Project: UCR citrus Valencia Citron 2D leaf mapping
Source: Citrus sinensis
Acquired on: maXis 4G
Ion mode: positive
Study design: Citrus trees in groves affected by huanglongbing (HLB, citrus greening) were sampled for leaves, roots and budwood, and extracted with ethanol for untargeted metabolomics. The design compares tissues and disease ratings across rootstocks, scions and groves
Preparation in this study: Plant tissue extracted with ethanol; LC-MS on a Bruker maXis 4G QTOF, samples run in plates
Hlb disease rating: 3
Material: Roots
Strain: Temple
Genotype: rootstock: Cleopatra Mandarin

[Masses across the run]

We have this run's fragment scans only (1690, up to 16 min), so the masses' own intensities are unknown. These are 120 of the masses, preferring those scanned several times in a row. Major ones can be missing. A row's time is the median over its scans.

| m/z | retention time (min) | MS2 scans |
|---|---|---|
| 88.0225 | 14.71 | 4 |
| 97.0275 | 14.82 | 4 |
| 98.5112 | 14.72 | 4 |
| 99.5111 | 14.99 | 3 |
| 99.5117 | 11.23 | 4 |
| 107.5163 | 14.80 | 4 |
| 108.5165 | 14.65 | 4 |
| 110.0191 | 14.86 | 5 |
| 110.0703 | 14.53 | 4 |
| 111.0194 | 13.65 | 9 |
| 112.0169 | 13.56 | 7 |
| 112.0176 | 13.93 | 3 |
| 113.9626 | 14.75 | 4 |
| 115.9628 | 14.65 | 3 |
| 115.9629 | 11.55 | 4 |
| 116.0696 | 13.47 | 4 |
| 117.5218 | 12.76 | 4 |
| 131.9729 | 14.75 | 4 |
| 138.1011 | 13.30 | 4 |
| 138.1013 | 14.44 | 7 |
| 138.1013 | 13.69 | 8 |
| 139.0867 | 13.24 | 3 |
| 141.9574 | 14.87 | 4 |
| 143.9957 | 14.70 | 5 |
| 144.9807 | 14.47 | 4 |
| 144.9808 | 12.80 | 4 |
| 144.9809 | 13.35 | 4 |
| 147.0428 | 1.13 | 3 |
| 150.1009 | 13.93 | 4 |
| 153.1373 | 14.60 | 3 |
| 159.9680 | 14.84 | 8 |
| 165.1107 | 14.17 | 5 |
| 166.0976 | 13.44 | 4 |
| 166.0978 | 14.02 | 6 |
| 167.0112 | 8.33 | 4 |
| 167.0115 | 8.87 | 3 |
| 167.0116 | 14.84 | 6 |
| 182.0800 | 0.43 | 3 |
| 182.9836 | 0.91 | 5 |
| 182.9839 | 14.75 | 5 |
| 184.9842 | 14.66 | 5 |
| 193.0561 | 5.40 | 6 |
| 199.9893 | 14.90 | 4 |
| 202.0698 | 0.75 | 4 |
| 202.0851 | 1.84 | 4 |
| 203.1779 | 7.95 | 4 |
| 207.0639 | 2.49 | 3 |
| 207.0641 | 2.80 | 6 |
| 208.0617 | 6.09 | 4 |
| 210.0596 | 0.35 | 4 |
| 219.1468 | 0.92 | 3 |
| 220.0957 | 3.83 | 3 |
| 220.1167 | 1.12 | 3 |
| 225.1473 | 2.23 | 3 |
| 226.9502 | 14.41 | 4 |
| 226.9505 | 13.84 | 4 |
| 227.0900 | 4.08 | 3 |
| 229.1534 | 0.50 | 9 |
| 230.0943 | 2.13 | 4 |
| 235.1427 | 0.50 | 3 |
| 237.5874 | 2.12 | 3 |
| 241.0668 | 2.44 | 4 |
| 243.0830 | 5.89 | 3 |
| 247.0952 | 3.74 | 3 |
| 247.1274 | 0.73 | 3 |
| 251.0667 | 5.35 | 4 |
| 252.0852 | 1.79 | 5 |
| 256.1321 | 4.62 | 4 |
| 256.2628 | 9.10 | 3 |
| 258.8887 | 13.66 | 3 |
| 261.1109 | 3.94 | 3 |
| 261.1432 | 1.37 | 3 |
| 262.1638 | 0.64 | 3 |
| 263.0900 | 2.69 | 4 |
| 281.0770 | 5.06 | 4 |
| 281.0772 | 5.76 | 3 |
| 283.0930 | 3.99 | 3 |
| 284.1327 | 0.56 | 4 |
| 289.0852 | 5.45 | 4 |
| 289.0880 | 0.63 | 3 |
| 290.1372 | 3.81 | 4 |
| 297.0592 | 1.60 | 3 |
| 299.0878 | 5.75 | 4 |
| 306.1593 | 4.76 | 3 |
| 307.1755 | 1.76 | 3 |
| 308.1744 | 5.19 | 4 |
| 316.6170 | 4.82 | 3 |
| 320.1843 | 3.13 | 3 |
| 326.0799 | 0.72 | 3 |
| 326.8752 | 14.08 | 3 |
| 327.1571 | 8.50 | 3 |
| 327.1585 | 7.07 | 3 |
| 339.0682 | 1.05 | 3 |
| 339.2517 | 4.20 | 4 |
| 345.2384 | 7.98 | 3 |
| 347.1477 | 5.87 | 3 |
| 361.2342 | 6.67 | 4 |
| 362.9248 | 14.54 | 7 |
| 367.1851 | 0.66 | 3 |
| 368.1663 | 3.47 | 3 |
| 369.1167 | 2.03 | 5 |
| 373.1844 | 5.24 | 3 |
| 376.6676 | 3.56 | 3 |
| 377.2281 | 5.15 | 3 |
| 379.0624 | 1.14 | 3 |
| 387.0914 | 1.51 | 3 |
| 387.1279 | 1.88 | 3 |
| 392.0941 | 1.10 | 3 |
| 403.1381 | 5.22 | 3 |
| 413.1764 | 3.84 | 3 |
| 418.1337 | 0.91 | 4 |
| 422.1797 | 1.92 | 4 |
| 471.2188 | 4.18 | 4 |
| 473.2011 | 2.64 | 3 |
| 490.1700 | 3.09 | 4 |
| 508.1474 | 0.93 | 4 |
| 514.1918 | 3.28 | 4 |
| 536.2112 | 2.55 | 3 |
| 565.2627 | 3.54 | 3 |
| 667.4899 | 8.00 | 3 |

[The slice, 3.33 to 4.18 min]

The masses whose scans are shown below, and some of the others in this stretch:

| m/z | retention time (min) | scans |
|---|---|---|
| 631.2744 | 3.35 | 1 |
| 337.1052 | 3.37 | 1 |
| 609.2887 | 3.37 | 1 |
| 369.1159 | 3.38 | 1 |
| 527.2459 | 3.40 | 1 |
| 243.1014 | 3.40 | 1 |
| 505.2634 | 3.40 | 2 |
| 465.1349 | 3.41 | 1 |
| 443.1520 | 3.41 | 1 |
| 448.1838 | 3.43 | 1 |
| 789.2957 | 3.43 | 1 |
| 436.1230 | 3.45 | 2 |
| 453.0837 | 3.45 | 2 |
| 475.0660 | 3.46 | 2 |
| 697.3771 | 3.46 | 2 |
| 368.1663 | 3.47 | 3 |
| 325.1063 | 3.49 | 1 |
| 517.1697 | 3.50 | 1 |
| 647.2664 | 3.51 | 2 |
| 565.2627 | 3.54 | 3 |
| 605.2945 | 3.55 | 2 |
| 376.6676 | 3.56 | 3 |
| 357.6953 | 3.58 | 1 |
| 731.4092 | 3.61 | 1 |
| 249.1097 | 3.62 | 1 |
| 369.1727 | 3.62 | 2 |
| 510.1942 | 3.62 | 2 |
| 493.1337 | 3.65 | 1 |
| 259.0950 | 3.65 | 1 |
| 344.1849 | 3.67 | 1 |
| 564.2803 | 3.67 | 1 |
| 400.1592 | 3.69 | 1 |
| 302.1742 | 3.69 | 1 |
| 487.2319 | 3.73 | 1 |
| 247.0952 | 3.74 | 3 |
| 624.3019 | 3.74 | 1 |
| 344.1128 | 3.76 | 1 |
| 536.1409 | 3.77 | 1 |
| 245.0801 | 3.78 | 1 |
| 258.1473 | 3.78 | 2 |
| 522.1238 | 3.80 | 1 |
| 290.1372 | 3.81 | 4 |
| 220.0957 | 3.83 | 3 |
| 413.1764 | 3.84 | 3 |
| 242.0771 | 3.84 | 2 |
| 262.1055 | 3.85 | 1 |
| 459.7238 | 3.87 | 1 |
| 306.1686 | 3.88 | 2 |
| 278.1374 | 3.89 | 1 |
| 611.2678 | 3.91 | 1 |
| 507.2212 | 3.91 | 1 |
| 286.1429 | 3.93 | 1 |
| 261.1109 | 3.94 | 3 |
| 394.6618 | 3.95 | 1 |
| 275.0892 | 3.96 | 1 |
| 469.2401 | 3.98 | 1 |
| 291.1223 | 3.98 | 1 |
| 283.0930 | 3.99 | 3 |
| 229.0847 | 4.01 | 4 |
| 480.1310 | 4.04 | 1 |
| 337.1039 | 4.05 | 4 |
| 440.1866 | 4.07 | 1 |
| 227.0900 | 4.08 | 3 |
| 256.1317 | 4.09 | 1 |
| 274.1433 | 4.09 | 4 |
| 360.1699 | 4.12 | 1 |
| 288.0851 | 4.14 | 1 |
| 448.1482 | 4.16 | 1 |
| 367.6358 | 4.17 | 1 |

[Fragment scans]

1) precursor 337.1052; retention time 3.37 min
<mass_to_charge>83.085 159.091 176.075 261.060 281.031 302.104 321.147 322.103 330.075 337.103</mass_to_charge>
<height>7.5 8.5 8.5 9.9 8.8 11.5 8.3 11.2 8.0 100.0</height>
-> Tentative composition C20H17O5+. This scan alone may not settle the call.

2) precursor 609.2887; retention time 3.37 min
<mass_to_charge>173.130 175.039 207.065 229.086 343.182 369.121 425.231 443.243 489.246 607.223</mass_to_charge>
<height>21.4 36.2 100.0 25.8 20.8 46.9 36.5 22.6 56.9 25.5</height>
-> Tentative composition C31H45O12+. This scan alone may not settle the call.

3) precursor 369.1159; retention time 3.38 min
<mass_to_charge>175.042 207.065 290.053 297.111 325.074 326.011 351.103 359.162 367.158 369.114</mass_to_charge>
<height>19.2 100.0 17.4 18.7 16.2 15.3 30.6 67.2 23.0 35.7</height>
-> The ion is C17H21O9+. This scan alone may not settle the call. Much of the strong signal is not assigned to this ion.

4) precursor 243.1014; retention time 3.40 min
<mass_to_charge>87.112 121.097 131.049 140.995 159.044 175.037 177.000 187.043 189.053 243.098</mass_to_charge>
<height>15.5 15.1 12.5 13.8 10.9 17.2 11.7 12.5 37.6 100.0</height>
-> Tentative composition C15H15O3+.

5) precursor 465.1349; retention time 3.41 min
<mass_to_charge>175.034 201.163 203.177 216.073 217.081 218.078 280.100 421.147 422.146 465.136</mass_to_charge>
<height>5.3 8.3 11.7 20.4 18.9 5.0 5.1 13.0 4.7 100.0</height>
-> Tentative composition C20H26NaO11+. This scan alone may not settle the call.

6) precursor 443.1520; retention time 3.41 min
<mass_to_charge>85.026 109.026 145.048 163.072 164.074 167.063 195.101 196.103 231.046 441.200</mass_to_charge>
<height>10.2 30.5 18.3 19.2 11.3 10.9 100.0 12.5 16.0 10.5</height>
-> The ion is C20H27O11+. This scan alone may not settle the call. Much of the strong signal is not assigned to this ion.

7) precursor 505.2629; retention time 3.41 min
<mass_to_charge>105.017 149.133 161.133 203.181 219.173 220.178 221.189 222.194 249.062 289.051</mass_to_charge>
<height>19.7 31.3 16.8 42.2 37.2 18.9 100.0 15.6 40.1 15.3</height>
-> Tentative composition C24H41O11+.

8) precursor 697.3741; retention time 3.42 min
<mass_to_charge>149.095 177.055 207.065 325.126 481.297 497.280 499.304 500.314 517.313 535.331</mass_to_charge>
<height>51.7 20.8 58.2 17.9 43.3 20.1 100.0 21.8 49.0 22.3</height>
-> Tentative composition C36H57O13+.
Peak assignments:
517.313: C30H45O7+ loss of C6H12O6
499.304: C30H43O6+ loss of C6H14O7
481.297: C23H45O10+
325.126: C16H21O7+
207.065: C11H11O4+
149.095: C10H13O+

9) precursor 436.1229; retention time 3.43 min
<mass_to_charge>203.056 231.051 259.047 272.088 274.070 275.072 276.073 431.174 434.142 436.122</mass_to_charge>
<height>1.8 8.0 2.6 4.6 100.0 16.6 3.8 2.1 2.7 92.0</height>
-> C20H22NO10+; most likely C20H21NO10 as [M+H]+. No structure assigned.
Peak assignments:
436.122: precursor
274.070: C14H12NO5+ loss of C6H10O5

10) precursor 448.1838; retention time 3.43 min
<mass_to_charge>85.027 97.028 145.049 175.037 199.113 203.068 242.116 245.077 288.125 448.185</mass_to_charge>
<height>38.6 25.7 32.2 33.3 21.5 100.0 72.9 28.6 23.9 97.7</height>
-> Tentative composition C25H26N3O5+.
Peak assignments:
448.185: precursor
288.125: C19H16N2O+•
245.077: C12H11N3O3+•
242.116: C15H16NO2+
203.068: C10H9N3O2+•
175.037: C10H7O3+
145.049: C6H9O4+
97.028: C5H5O2+
85.027: C4H5O2+

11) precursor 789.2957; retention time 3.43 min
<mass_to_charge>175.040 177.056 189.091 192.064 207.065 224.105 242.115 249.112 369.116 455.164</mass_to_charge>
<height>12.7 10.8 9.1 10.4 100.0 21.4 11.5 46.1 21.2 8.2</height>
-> C39H49O17+; most likely C39H48O17 as [M+H]+. No structure assigned. This scan alone may not settle the call.
Peak assignments:
369.116: C17H21O9+
249.112: C14H17O4+
207.065: C11H11O4+
Ranked candidates for C39H48O17 [M+H]+:
COc1cc(C=CC(=O)OCC2OC(OCC3C(CO)Cc4cc(OC)c(O)c(OC)c4C3c3cc(OC)c(O)c(OC)c3)C(O)C(O)C2O)cc(OC)c1O (0.39)
COc1cc(C=CC(=O)OCC2OC(OCC3C(Cc4cc(OC)c(O)c(OC)c4)COC3c3cc(OC)c(O)c(OC)c3)C(O)C(O)C2O)cc(OC)c1O (0.05)
COc1cc(C=CC(=O)OCC2OC(OCC3C(OC)Cc4cc(OC)c(O)c(OC)c4C3c3cc(OC)c(O)c(OC)c3)C(O)C(O)C2O)cc(OC)c1O (0.05)
something else (0.51)

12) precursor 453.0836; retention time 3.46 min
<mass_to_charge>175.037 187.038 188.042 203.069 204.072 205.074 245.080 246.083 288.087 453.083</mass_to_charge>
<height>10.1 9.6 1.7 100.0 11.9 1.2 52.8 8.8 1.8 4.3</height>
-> Ranked ion formulas (unconfirmed): C21H17N4O6S+, score 0.12. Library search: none.

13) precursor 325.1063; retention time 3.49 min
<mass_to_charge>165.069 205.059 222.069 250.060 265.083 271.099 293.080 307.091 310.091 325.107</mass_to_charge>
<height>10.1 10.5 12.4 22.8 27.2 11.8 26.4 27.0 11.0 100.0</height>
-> Tentative composition C19H17O5+.

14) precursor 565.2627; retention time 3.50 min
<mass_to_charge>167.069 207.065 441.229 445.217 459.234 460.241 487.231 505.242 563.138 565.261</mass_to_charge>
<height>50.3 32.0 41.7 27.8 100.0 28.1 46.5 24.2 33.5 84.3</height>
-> Tentative composition C29H41O11+.
Peak assignments:
565.261: precursor
505.242: C27H37O9+ loss of C2H4O2
487.231: C27H35O8+ loss of C2H6O3
460.241: C26H36O7+•
459.234: C26H35O7+ loss of C3H6O4
445.217: C25H33O7+ loss of C4H8O4
207.065: C11H11O4+
167.069: C9H11O3+

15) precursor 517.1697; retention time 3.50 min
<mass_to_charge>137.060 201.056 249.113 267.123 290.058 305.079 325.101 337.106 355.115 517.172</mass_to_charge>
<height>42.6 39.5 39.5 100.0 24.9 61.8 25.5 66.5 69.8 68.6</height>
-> Mass differences fit C6H12O6 to 337.106. No confident formula. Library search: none.

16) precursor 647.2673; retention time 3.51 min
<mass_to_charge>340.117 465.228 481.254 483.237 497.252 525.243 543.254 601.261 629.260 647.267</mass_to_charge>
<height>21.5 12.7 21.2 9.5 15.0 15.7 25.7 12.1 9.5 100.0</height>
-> Tentative composition C31H44NaO13+.
Peak assignments:
647.267: precursor
601.261: C30H42NaO11+ loss of CH2O2

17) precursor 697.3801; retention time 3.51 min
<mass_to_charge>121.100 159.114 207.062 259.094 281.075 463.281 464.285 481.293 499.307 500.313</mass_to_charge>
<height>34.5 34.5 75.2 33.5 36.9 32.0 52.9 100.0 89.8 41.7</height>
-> Tentative composition C36H57O13+. This scan alone may not settle the call.

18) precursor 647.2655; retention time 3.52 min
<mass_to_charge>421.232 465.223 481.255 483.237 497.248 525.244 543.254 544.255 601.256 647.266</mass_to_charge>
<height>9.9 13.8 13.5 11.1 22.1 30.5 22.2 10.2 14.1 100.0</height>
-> Tentative composition C31H44NaO13+.
Peak assignments:
647.266: precursor
601.256: C30H42NaO11+ loss of CH2O2
421.232: C25H34NaO4+

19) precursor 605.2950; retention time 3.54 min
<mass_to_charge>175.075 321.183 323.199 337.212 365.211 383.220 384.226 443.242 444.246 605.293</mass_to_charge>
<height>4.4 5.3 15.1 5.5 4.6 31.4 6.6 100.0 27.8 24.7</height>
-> C32H45O11+; most likely C32H44O11 as [M+H]+. No structure assigned.
Peak assignments:
605.293: precursor
443.242: C26H35O6+ loss of C6H10O5
383.220: C24H31O4+
323.199: C22H27O2+
321.183: C22H25O2+
175.075: C11H11O2+
Ranked candidates for C32H44O11 [M+H]+:
CC(=O)OC1C(c2ccc(=O)oc2)C2(C)CCC3C(CCC4CC(OC5OC(CO)C(O)C(O)C5O)CCC43C)C23OC13 (0.23)
CC(=O)OC1CC2(O)C3CCC4=CC(OC5OC(CO)C(O)C(O)C5O)CCC4(C)C3CCC2(C)C1c1ccc(=O)oc1 (0.07)
something else (0.70)

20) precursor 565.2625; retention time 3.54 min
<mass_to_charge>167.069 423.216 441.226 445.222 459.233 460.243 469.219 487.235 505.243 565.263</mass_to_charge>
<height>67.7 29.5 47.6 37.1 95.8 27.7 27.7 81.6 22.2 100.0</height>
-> Tentative composition C29H41O11+. This scan alone may not settle the call.
Peak assignments:
565.263: precursor
469.219: C27H33O7+
460.243: C26H36O7+•
459.233: C26H35O7+ loss of C3H6O4
441.226: C26H33O6+ loss of C3H8O5
167.069: C9H11O3+

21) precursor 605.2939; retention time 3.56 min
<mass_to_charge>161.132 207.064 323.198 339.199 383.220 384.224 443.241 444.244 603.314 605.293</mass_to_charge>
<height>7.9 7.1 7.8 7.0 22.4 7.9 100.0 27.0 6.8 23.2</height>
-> C32H45O11+; most likely C32H44O11 as [M+H]+. No structure assigned.
Peak assignments:
605.293: precursor
443.241: C26H35O6+ loss of C6H10O5
383.220: C24H31O4+
339.199: C15H31O8+
323.198: C22H27O2+
207.064: C11H11O4+
161.132: C12H17+
Ranked candidates for C32H44O11 [M+H]+:
CC(=O)OC1C(c2ccc(=O)oc2)C2(C)CCC3C(CCC4CC(OC5OC(CO)C(O)C(O)C5O)CCC43C)C23OC13 (0.23)
CC(=O)OC1CC2(O)C3CCC4=CC(OC5OC(CO)C(O)C(O)C5O)CCC4(C)C3CCC2(C)C1c1ccc(=O)oc1 (0.07)
something else (0.70)

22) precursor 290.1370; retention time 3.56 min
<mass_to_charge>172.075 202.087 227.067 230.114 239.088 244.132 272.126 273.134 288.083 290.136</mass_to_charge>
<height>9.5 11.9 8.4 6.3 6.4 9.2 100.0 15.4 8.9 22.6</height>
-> C16H20NO4+; most likely C16H19NO4 as [M+H]+. No structure assigned. This scan alone may not settle the call.
Peak assignments:
290.136: precursor
273.134: C16H19NO3+•
272.126: C16H18NO3+ loss of H2O
244.132: C15H18NO2+ loss of CH2O2
172.075: C11H10NO+ loss of C5H10O3

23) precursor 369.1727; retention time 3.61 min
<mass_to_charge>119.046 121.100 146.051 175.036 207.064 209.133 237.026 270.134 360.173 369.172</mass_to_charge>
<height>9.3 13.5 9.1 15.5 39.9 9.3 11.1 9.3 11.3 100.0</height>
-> Low-mass fragments fit 121.100 C9H13+. No confident formula. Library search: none.

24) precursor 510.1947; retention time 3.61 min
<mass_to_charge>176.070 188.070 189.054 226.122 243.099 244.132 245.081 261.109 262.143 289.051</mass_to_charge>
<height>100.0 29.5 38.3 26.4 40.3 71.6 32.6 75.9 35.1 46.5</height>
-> Ranked ion formulas (unconfirmed): C24H32NO11+, score 0.69. Top candidate: [M+NH4]+ of C24H28O11. Assuming C24H32NO11+: assigned product ions: 262.143 C15H20NO3+, 261.109 C15H17O4+, 244.132 C15H18NO2+, 243.099 C15H15O3+, 226.122 C15H16NO+, 189.054 C11H9O3+, 188.070 C11H10NO2+, 176.070 C10H10NO2+. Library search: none.

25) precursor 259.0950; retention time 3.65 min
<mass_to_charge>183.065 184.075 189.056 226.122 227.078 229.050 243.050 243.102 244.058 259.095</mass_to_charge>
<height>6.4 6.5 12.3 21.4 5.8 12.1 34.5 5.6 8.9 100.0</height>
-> Tentative composition C15H15O4+.

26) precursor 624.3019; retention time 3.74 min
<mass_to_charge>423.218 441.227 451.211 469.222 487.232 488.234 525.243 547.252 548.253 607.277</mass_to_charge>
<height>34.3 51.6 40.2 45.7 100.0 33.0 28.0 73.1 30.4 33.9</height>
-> The ion is C31H46NO12+.
Peak assignments:
547.252: C29H39O10+ loss of C2H7NO2
525.243: C30H37O8+
487.232: C30H33NO5+•
423.218: C19H35O10+

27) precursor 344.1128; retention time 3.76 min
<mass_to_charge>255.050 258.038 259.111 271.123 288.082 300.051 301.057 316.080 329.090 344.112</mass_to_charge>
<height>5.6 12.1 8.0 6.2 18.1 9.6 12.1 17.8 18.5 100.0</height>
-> Mass differences fit C2H4 to 316.080. No confident formula. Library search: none.

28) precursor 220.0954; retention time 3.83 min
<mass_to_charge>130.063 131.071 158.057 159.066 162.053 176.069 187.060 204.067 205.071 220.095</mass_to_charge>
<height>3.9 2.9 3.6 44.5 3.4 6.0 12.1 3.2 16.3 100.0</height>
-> The ion is C12H14NO3+.
Peak assignments:
220.095: precursor
205.071: C11H11NO3+•
176.069: C10H10NO2+ loss of C2H4O
162.053: C9H8NO2+ loss of C3H6O
159.066: C10H9NO+•
130.063: C9H8N+ loss of C3H6O3

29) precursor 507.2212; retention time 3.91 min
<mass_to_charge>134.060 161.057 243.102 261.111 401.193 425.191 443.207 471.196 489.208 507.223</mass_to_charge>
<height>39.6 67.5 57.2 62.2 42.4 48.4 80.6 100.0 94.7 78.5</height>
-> Mass differences fit H2O to 489.208, CH2O2 + H2O to 443.207. No confident formula. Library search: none.

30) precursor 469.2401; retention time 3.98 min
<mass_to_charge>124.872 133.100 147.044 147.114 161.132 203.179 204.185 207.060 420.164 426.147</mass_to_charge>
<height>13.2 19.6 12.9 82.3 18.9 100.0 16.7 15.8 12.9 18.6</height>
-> Tentative composition C24H37O9+.

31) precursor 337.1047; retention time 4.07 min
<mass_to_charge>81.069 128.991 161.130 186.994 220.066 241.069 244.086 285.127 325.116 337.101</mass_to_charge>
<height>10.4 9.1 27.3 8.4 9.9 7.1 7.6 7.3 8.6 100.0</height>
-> Tentative composition C18H18NaO5+. This scan alone may not settle the call.

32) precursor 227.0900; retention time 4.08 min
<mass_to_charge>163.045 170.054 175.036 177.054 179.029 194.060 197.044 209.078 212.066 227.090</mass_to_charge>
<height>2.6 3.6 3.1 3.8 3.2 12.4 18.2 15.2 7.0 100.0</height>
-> C11H15O5+; most likely C11H14O5 as [M+H]+. No structure assigned.
Peak assignments:
227.090: precursor
212.066: C10H12O5+•
209.078: C11H13O4+ loss of H2O
197.044: C9H9O5+ loss of C2H6
Ranked candidates for C11H14O5 [M+H]+:
1-(2-hydroxy-3,4,6-trimethoxyphenyl)ethanone, COc1cc(OC)c(C(C)=O)c(O)c1OC (0.06)
1-(2-hydroxy-3,5,6-trimethoxyphenyl)ethanone, COc1cc(OC)c(OC)c(C(C)=O)c1O (0.05)
2,3,4-trimethoxy-6-methylbenzoic acid, COc1cc(C)c(C(=O)O)c(OC)c1OC (0.05)
COc1cc(O)c(C(C)=O)c(OC)c1OC (0.04)
something else (0.80)

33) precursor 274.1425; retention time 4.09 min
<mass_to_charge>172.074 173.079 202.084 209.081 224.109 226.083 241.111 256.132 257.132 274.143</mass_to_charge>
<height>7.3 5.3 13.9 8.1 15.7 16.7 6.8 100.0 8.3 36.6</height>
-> The ion is C16H20NO3+. This scan alone may not settle the call.
Peak assignments:
274.143: precursor
256.132: C16H18NO2+ loss of H2O
226.083: C14H12NO2+
202.084: C12H12NO2+ loss of C4H8O
172.074: C11H10NO+ loss of C5H10O2

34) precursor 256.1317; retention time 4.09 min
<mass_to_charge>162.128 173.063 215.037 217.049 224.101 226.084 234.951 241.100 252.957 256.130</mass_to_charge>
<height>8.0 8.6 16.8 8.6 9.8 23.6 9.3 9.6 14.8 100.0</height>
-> Tentative composition C16H18NO2+.

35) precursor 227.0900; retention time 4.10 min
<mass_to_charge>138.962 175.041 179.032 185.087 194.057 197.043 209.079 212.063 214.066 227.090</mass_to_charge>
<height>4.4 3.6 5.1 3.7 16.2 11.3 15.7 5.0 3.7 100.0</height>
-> C11H15O5+; most likely C11H14O5 as [M+H]+. No structure assigned.

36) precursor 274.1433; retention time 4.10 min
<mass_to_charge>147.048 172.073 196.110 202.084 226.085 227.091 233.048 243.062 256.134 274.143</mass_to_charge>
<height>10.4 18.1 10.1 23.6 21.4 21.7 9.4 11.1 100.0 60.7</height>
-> Tentative composition C16H20NO3+. This scan alone may not settle the call.

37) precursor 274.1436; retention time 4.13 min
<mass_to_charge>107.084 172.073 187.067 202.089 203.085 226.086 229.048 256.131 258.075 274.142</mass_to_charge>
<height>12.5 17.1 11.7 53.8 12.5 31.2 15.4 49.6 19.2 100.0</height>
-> The ion is C16H20NO3+. This scan alone may not settle the call.

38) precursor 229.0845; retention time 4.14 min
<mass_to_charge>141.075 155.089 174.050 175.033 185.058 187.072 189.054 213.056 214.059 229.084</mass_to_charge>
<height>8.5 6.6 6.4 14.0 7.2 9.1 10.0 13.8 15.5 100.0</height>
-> The ion is C14H13O3+.

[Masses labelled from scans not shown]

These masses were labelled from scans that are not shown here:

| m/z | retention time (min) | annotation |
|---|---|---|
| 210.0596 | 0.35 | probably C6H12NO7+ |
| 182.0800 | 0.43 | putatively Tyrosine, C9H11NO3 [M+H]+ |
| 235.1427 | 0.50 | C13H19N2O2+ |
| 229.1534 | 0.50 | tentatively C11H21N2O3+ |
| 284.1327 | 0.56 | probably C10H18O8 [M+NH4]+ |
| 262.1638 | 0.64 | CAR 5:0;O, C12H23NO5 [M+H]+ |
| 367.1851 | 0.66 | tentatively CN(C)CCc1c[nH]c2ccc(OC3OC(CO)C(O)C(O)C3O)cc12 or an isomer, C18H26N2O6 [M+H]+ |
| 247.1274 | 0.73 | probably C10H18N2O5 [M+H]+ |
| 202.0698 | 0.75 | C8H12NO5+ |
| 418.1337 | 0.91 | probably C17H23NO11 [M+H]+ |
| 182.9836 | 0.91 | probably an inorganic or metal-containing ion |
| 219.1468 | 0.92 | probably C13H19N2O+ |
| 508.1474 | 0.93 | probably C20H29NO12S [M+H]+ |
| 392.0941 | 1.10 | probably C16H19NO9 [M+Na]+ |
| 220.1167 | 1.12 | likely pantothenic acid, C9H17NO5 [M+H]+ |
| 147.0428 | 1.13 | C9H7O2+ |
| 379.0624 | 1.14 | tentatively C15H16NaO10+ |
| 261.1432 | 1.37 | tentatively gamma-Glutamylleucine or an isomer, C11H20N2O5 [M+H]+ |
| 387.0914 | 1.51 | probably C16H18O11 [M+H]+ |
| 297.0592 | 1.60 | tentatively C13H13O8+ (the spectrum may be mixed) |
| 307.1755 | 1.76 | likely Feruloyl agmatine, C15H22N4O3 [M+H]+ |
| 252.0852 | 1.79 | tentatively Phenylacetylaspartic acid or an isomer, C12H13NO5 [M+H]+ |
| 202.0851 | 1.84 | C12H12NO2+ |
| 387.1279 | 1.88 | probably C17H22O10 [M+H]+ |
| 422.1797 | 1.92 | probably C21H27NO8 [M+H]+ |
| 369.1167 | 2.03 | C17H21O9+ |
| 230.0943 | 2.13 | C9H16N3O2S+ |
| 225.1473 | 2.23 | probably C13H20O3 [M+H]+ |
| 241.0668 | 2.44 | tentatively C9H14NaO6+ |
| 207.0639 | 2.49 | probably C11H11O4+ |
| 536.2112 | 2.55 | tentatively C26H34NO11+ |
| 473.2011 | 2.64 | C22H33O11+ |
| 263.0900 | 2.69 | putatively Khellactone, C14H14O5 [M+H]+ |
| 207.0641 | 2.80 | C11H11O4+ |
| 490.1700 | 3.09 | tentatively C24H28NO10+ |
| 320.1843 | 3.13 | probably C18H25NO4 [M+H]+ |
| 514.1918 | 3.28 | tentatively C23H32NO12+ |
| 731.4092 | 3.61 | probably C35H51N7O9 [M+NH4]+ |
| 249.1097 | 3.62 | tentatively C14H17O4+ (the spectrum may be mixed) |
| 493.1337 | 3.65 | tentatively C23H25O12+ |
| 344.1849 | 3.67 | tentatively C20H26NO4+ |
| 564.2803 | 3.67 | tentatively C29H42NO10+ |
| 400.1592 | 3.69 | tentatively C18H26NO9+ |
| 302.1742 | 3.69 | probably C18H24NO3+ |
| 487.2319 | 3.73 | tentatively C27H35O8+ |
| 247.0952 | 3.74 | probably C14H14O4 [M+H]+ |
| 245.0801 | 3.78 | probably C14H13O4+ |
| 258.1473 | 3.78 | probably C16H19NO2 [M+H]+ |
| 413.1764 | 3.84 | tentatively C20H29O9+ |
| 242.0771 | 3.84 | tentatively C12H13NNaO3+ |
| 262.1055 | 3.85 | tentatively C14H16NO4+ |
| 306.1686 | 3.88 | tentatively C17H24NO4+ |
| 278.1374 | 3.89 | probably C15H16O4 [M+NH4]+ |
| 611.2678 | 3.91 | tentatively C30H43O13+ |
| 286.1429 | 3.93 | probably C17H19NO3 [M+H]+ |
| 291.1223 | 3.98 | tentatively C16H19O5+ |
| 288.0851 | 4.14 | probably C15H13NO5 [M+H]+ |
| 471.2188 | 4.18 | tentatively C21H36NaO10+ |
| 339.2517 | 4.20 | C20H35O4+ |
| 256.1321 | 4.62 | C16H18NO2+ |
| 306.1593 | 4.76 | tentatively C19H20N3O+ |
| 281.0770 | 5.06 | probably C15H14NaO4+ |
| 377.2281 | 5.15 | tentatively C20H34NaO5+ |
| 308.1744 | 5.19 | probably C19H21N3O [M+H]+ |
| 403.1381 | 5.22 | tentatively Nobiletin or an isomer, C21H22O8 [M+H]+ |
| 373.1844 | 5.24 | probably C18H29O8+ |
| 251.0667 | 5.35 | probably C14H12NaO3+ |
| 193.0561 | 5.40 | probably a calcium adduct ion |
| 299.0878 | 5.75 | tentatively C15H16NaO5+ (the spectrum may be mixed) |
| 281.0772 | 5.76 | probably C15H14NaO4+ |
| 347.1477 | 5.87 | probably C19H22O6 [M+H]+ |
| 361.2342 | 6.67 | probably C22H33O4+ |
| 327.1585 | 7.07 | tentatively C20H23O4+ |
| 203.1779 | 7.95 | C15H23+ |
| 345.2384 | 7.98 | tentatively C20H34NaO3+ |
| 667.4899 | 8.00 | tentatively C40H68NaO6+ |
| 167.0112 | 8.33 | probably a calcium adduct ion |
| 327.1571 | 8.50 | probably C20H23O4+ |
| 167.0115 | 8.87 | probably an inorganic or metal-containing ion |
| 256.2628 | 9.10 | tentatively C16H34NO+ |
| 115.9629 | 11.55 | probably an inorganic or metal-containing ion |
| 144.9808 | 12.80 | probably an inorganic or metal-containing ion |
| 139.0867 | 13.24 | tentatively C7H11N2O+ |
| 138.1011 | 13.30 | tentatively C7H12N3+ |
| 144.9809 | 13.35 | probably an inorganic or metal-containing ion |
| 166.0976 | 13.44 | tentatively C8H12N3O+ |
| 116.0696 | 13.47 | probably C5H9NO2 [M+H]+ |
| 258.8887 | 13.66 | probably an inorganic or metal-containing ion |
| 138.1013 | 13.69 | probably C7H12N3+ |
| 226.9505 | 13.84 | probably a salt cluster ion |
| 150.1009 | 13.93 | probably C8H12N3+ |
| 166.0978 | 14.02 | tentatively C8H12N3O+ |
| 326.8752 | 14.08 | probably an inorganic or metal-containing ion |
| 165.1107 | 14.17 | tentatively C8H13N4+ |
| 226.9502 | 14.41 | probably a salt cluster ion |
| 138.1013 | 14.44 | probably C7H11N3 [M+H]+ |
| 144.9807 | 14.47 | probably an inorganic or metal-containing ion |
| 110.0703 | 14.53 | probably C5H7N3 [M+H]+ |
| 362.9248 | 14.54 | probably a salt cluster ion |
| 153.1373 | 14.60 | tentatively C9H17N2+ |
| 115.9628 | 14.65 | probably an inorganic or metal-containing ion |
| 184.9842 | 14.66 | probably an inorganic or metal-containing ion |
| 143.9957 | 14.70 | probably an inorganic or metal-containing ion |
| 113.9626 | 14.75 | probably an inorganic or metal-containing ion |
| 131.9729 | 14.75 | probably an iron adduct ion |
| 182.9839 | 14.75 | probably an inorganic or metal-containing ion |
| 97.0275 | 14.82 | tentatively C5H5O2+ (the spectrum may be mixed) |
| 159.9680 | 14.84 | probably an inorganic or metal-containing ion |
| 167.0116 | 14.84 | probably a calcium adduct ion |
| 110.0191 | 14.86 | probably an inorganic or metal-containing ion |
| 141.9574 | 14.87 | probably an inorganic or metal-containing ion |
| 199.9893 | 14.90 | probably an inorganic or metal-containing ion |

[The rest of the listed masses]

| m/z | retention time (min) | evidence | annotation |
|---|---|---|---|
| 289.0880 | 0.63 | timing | probably [M+Na]+ of the molecule that gives 284.1327 (C10H18O8) |
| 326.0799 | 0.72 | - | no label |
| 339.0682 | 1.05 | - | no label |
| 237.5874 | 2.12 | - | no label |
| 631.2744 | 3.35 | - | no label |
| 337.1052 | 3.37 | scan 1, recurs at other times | tentatively C20H17O5+ (perhaps background, or a peak's tail) |
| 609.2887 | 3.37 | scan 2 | tentatively C31H45O12+ |
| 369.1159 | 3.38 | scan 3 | probably C17H21O9+ (the spectrum may be mixed) |
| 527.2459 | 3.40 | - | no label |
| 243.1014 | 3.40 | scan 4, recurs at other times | tentatively C15H15O3+ (perhaps background, or a peak's tail) |
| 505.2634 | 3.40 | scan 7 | tentatively C24H41O11+ |
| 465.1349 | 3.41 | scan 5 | tentatively C20H26NaO11+ |
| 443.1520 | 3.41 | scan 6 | probably C20H27O11+ (the spectrum may be mixed) |
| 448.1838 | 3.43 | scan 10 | tentatively C25H26N3O5+ |
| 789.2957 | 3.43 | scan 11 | probably C39H48O17 [M+H]+ |
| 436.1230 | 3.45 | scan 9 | probably C20H21NO10 [M+H]+ |
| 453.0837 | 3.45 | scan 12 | no label |
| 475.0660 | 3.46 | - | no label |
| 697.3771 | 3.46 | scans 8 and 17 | tentatively C36H57O13+ |
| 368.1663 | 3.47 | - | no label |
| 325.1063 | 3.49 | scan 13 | tentatively C19H17O5+ |
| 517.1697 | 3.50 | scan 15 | no label |
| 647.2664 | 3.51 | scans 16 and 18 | tentatively C31H44NaO13+ |
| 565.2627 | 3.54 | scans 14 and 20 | tentatively C29H41O11+ |
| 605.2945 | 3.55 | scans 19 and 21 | probably C32H44O11 [M+H]+ |
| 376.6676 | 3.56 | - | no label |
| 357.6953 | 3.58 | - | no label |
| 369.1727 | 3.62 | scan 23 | no label |
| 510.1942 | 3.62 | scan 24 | no label |
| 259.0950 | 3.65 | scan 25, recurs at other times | tentatively C15H15O4+ (perhaps background, or a peak's tail) |
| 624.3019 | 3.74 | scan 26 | C31H46NO12+ |
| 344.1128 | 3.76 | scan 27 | no label |
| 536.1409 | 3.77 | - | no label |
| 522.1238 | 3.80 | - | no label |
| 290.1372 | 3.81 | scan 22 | probably C16H19NO4 [M+H]+ |
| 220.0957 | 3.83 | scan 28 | C12H14NO3+ |
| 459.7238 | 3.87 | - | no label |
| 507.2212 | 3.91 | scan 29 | no label |
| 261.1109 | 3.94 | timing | probably [M+H]+ of the molecule that gives 278.1374 (C15H16O4) |
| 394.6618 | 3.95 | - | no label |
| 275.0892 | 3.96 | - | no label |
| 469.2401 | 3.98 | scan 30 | tentatively C24H37O9+ |
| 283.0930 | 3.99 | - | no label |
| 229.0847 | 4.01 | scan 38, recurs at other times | probably C14H13O3+ (perhaps background, or a peak's tail) |
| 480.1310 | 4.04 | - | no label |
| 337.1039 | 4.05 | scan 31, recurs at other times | tentatively C18H18NaO5+ (perhaps background, or a peak's tail) |
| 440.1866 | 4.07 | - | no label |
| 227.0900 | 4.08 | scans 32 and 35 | probably C11H14O5 [M+H]+ |
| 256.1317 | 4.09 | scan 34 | tentatively C16H18NO2+ |
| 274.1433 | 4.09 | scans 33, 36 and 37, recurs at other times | probably C16H20NO3+ (perhaps background, or a peak's tail) |
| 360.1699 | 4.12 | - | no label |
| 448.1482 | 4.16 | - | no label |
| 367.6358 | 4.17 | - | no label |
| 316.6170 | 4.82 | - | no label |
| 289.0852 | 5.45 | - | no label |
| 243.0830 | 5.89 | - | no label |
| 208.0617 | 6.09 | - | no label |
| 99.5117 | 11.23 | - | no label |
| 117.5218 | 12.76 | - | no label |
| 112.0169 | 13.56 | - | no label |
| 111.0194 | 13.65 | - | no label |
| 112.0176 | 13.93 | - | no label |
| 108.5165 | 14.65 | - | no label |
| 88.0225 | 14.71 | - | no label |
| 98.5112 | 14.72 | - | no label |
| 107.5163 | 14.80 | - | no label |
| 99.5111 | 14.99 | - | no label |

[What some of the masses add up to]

- At 0.56 min, 2 masses probably come from one molecule, C10H18O8: 284.1327 [M+NH4]+ and 289.0880 [M+Na]+.
- At 3.89 min, 2 masses probably come from one molecule, C15H16O4: 278.1374 [M+NH4]+ and 261.1109 [M+H]+.